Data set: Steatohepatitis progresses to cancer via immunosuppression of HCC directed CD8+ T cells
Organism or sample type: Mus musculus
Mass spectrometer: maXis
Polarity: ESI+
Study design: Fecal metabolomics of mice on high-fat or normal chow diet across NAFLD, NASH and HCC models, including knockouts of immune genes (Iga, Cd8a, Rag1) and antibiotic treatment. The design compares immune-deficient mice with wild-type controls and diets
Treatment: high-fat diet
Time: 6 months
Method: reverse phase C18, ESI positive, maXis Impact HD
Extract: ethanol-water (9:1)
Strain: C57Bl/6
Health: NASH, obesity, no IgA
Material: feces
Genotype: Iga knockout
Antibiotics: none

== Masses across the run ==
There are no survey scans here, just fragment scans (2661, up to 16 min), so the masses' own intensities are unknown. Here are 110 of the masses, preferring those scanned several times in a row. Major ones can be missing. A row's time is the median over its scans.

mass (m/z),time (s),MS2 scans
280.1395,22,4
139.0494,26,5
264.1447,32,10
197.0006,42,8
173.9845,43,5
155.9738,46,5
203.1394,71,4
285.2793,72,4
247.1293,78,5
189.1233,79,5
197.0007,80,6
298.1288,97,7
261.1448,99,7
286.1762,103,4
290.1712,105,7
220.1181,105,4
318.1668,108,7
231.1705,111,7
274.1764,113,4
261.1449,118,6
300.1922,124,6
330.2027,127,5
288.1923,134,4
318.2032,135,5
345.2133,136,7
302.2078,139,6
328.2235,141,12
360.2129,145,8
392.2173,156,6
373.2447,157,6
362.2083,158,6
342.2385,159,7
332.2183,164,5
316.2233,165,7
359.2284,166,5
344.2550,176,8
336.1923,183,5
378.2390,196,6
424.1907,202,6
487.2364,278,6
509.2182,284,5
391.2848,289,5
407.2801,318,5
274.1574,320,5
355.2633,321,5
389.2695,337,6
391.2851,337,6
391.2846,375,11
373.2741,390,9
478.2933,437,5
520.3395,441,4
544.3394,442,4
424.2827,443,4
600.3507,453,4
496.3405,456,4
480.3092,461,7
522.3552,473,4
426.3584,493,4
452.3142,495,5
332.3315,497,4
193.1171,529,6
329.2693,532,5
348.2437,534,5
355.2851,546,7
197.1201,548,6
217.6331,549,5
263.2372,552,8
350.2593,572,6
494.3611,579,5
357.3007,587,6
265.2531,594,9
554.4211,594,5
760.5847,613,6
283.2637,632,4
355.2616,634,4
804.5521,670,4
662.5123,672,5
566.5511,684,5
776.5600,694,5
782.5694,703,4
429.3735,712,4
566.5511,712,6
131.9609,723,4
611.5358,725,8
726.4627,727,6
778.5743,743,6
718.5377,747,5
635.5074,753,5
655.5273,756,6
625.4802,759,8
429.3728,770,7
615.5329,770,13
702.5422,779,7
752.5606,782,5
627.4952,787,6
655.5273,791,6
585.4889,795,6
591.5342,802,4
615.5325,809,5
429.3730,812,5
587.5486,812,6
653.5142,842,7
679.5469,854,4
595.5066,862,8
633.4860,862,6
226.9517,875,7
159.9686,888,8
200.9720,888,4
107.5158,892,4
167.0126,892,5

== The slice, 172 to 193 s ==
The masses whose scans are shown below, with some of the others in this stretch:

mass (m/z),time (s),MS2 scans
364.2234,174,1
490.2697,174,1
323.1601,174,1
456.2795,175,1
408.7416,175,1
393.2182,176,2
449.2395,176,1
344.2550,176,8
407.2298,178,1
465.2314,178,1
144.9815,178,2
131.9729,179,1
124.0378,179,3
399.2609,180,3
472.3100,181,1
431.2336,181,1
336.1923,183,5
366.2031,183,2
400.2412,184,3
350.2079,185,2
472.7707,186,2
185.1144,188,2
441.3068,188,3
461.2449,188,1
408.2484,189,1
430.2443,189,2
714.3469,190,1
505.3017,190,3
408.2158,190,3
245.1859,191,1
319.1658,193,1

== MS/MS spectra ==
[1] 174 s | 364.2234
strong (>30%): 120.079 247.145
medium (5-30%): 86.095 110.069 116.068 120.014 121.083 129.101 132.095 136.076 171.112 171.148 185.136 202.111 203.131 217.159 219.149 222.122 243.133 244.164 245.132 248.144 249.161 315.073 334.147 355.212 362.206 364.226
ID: Ion formula C19H30N3O4+; adduct and structure open. This scan alone may not settle the call.

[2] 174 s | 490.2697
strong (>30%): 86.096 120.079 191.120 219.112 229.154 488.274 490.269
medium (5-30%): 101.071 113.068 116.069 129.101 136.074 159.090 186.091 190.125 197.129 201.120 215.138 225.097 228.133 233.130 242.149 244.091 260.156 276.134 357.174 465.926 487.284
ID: By mass alone: 101.071 C4H9N2O+, 86.096 C5H12N+.

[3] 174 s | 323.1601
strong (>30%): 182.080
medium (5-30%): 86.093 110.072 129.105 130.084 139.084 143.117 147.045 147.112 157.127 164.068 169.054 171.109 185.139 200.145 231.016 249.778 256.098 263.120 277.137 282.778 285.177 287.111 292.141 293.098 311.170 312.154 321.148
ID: Ion formula probably C16H23N2O5+. This scan alone may not settle the call.
Peak formulas, by exact mass:
m/z 143.117 C7H15N2O+
m/z 147.112 C6H15N2O2+
m/z 182.080 C9H12NO3+

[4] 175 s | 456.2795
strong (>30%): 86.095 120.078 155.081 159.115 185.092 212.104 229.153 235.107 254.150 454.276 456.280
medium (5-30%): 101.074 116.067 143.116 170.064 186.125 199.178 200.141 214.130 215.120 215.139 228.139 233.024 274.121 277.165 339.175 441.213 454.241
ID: Ion formula probably C21H38N5O6+. This scan alone may not settle the call.
Peak formulas, by exact mass:
m/z 155.081 C7H11N2O2+
m/z 185.092 C8H13N2O3+
m/z 212.104 C11H16O4+•
m/z 214.130 C8H16N5O2+
m/z 215.139 C10H19N2O3+
m/z 235.107 C12H15N2O3+
m/z 254.150 C12H20N3O3+

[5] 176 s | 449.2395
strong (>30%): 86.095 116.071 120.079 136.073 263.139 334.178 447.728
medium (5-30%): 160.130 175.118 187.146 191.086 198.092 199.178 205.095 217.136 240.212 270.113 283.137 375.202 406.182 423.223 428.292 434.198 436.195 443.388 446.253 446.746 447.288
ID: Ion formula probably C22H33N4O6+. Another ion of the same compound would help confirm this.

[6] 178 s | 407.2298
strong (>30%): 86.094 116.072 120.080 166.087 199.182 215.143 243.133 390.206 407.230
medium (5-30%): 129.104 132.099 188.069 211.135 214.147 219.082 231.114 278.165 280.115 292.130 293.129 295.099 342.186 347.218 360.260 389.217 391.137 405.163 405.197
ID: Ion C20H31N4O5+, likely [M+H]+ of C20H30N4O5; structure open.

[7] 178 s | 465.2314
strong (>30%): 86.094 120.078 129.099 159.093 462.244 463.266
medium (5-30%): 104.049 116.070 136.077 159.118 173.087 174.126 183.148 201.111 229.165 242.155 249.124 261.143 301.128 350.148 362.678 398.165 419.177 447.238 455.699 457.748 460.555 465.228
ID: By mass alone: 116.070 C5H10NO2+, 104.049 C7H6N+.

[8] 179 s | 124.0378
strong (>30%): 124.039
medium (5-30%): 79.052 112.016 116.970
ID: Reads as inorganic or metal-containing ion. This scan alone may not settle the call.

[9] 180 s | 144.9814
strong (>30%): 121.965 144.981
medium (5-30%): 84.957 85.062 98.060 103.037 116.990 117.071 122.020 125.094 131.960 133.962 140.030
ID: Reads as inorganic or metal-containing ion. This scan alone may not settle the call.

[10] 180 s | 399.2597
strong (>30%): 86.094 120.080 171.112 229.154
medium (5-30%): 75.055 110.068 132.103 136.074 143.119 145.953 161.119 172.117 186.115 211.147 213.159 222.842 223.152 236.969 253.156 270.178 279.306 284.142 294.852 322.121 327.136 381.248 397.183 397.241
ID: Ion formula probably C19H35N4O5+.
Candidates for C19H34N4O5 [M+H]+, with the chance of each:
CCC(C)C(NC(=O)C1CCCN1C(=O)C(NC(=O)C(C)N)C(C)C)C(=O)O 0.13
CCC(C)C(NC(=O)CN)C(=O)N1CCCC1C(=O)NC(CC(C)C)C(=O)O (in silico) 0.04
CCC(C)C(NC(=O)C1CCCN1C(=O)C(NC(=O)CN)C(C)CC)C(=O)O (in silico) 0.03
other 0.80
Peak formulas, by exact mass:
m/z 75.055 C2H7N2O+
m/z 120.080 C8H10N+
m/z 136.074 C8H10NO+
m/z 171.112 C8H15N2O2+
m/z 211.147 C16H19+
m/z 213.159 C11H21N2O2+
m/z 223.152 C10H23O5+
m/z 229.154 C11H21N2O3+
m/z 253.156 C16H19N3+•
m/z 381.248 C19H33N4O4+ loss of H2O

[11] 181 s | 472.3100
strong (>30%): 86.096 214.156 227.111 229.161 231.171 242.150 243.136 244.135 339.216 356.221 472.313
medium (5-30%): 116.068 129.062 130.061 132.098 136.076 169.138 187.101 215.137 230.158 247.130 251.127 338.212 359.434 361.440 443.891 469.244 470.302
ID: By mass alone: 86.096 C5H12N+.

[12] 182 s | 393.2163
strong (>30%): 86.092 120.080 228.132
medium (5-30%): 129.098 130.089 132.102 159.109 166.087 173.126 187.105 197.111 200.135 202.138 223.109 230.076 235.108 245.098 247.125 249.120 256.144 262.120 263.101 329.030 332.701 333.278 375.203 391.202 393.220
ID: By mass alone: 132.102 C6H14NO2+, 120.080 C8H10N+.

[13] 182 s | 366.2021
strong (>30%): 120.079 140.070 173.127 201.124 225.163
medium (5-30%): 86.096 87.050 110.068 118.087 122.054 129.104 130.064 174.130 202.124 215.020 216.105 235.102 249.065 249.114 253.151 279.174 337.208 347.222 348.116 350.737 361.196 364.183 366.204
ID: Ion C18H28N3O5+, likely [M+H]+ of C18H27N3O5; structure open.
Candidates for C18H27N3O5 [M+H]+, with the chance of each:
Ser-Leu-Phe, CC(C)CC(NC(=O)C(N)CO)C(=O)NC(Cc1ccccc1)C(=O)O 0.15
Ser-Ile-Phe, CCC(C)C(NC(=O)C(N)CO)C(=O)NC(Cc1ccccc1)C(=O)O 0.10
Leu-Ser-Phe, CC(C)CC(N)C(=O)NC(CO)C(=O)NC(Cc1ccccc1)C(=O)O 0.07
CC(C)CC(NC(=O)C(O)CN)C(=O)NC(Cc1ccccc1)C(=O)O 0.03
Phe-Ser-Ile, CCC(C)C(NC(=O)C(CO)NC(=O)C(N)Cc1ccccc1)C(=O)O 0.03
other 0.62
Peak formulas, by exact mass:
m/z 86.096 C5H12N+
m/z 140.070 C7H10NO2+
m/z 173.127 C8H17N2O2+
m/z 201.124 C9H17N2O3+
m/z 225.163 C17H21+
m/z 249.114 C17H15NO+•
m/z 366.204 C18H28N3O5+ (precursor)

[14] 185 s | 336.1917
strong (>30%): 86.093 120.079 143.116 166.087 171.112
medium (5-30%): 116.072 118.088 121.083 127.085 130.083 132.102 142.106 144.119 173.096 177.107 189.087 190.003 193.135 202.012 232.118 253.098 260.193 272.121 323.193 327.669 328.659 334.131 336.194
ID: Ion formula probably C17H26N3O4+. This scan alone may not settle the call.

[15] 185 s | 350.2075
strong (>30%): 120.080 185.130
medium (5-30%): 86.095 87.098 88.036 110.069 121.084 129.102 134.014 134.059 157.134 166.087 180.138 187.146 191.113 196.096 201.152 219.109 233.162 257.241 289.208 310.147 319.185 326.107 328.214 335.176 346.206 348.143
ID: Ion C18H28N3O4+, likely [M+H]+ of C18H27N3O4; structure open.

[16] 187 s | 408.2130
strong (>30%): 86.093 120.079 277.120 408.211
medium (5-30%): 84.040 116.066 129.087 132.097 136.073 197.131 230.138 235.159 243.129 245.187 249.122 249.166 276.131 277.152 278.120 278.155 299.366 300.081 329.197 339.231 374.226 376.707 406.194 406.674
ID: Ion formula probably C20H30N3O6+.
Candidates for C20H29N3O6 [M+H]+, with the chance of each:
Phe-Glu-Ile, CCC(C)C(NC(=O)C(CCC(=O)O)NC(=O)C(N)Cc1ccccc1)C(=O)O 0.14
Glu-Phe-Ile, CCC(C)C(NC(=O)C(Cc1ccccc1)NC(=O)C(N)CCC(=O)O)C(=O)O 0.07
Glu-Phe-Leu, CC(C)CC(NC(=O)C(Cc1ccccc1)NC(=O)C(N)CCC(=O)O)C(=O)O 0.05
other 0.74
Peak formulas, by exact mass:
m/z 120.079 C8H10N+
m/z 230.138 C11H20NO4+
m/z 245.187 C15H23N3+•
m/z 249.122 C13H17N2O3+
m/z 277.120 C17H15N3O+•
m/z 408.211 C20H30N3O6+ (precursor)

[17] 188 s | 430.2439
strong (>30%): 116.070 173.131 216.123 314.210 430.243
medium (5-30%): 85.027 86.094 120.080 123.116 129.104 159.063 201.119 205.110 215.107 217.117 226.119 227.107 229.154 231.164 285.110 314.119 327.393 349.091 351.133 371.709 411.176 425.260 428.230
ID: Ion formula C21H36NO8+; adduct and structure open. This scan alone may not settle the call.

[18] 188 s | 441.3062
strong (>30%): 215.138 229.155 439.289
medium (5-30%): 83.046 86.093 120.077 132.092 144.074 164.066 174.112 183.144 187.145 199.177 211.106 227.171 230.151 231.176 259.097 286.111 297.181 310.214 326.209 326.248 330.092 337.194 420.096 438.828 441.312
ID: Ion C22H41N4O5+, likely [M+H]+ of C22H40N4O5; structure open. This scan alone may not settle the call.
Peak formulas, by exact mass:
m/z 120.077 C3H10N3O2+
m/z 164.066 C4H10N3O4+
m/z 174.112 C8H16NO3+
m/z 187.145 C9H19N2O2+
m/z 211.106 C10H15N2O3+
m/z 215.138 C10H19N2O3+
m/z 229.155 C11H21N2O3+
m/z 297.181 C15H25N2O4+

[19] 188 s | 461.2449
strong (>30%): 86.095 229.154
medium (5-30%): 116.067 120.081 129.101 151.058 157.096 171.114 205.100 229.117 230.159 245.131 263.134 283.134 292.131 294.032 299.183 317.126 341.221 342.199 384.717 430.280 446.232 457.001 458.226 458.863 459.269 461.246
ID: Ion C20H37N4O6S+, likely [M+H]+ of C20H36N4O6S; structure open. This scan alone may not settle the call.
Candidates for C20H36N4O6S [M+H]+, with the chance of each:
CCC(C)C(NC(=O)C1CCCN1C(=O)C(CCSC)NC(=O)C(N)C(C)O)C(=O)O (in silico) 0.10
CSCCC(NC(=O)C(N)C(C)O)C(=O)N1CCCC1C(=O)NC(CC(C)C)C(=O)O (in silico) 0.05
other 0.85
Peak formulas, by exact mass:
m/z 120.081 C8H10N+
m/z 129.101 C6H13N2O+
m/z 151.058 C9H11S+
m/z 157.096 C7H13N2O2+
m/z 229.117 C10H17N2O4+
m/z 229.154 C11H21N2O3+
m/z 263.134 C9H19N4O5+
m/z 292.131 C11H22N3O4S+
m/z 317.126 C12H21N4O4S+
m/z 341.221 C13H33N4O4S+
m/z 461.246 C20H37N4O6S+ (precursor)

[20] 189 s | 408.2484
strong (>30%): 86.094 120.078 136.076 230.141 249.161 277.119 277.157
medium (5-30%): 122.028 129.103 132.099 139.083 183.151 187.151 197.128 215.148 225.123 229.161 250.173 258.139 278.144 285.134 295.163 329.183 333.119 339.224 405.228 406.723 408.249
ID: By mass alone: 136.076 C8H10NO+, 129.103 C6H13N2O+.

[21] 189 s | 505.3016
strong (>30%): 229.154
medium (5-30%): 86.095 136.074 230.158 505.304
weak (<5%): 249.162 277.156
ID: Tentatively CCC(C)C(NC(=O)C1CCCN1C(=O)C(NC(=O)C(N)Cc1ccc(O)cc1)C(C)CC)C(=O)O or a related isomer (C26H40N4O6, [M+H]+).
Candidates for C26H40N4O6 [M+H]+, with the chance of each:
CCC(C)C(NC(=O)C1CCCN1C(=O)C(NC(=O)C(N)Cc1ccc(O)cc1)C(C)CC)C(=O)O 0.38
CCC(C)C(NC(=O)C1CCCN1C(=O)C(CC(C)C)NC(=O)C(N)Cc1ccc(O)cc1)C(=O)O (in silico) 0.03
CCC(C)C(NC(=O)C(N)Cc1ccc(O)cc1)C(=O)N1CCCC1C(=O)NC(CC(C)C)C(=O)O (in silico) 0.03
other 0.56
Peak formulas, by exact mass:
m/z 229.154 C11H21N2O3+
m/z 249.162 C19H21+
m/z 505.304 C26H41N4O6+ (precursor)

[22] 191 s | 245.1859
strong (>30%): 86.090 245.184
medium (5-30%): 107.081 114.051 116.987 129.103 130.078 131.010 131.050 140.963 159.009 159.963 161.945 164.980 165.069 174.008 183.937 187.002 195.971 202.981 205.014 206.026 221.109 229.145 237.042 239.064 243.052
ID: Ion formula C12H25N2O3+; adduct and structure open. This scan alone may not settle the call. Much of the strong signal is not assigned to this ion.

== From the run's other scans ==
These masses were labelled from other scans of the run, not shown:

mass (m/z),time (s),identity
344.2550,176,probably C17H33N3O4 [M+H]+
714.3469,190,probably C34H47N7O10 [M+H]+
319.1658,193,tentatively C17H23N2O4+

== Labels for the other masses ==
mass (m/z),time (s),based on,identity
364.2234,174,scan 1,probably C19H30N3O4+
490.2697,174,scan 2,unlabelled
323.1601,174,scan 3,tentatively C16H23N2O5+
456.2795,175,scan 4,tentatively C21H38N5O6+
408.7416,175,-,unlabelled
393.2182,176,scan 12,unlabelled
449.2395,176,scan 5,tentatively C22H33N4O6+
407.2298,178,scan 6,probably C20H30N4O5 [M+H]+
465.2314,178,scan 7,unlabelled
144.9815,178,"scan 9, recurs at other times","probably an inorganic or metal-containing ion (perhaps background, or a peak's tail)"
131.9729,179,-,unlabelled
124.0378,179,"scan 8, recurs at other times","probably an inorganic or metal-containing ion (perhaps background, or a peak's tail)"
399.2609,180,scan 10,tentatively C19H35N4O5+
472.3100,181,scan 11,unlabelled
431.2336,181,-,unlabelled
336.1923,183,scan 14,tentatively C17H26N3O4+
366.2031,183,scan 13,probably C18H27N3O5 [M+H]+
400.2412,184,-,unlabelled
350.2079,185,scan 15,probably C18H27N3O4 [M+H]+
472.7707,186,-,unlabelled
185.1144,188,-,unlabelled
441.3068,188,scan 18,probably C22H40N4O5 [M+H]+
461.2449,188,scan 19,probably C20H36N4O6S [M+H]+
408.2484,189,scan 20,unlabelled
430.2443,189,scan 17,probably C21H36NO8+
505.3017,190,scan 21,"tentatively CCC(C)C(NC(=O)C1CCCN1C(=O)C(NC(=O)C(N)Cc1ccc(O)cc1)C(C)CC)C(=O)O or an isomer, C26H40N4O6 [M+H]+"
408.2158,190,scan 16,tentatively C20H30N3O6+
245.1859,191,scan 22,probably C12H25N2O3+ (the spectrum may be mixed)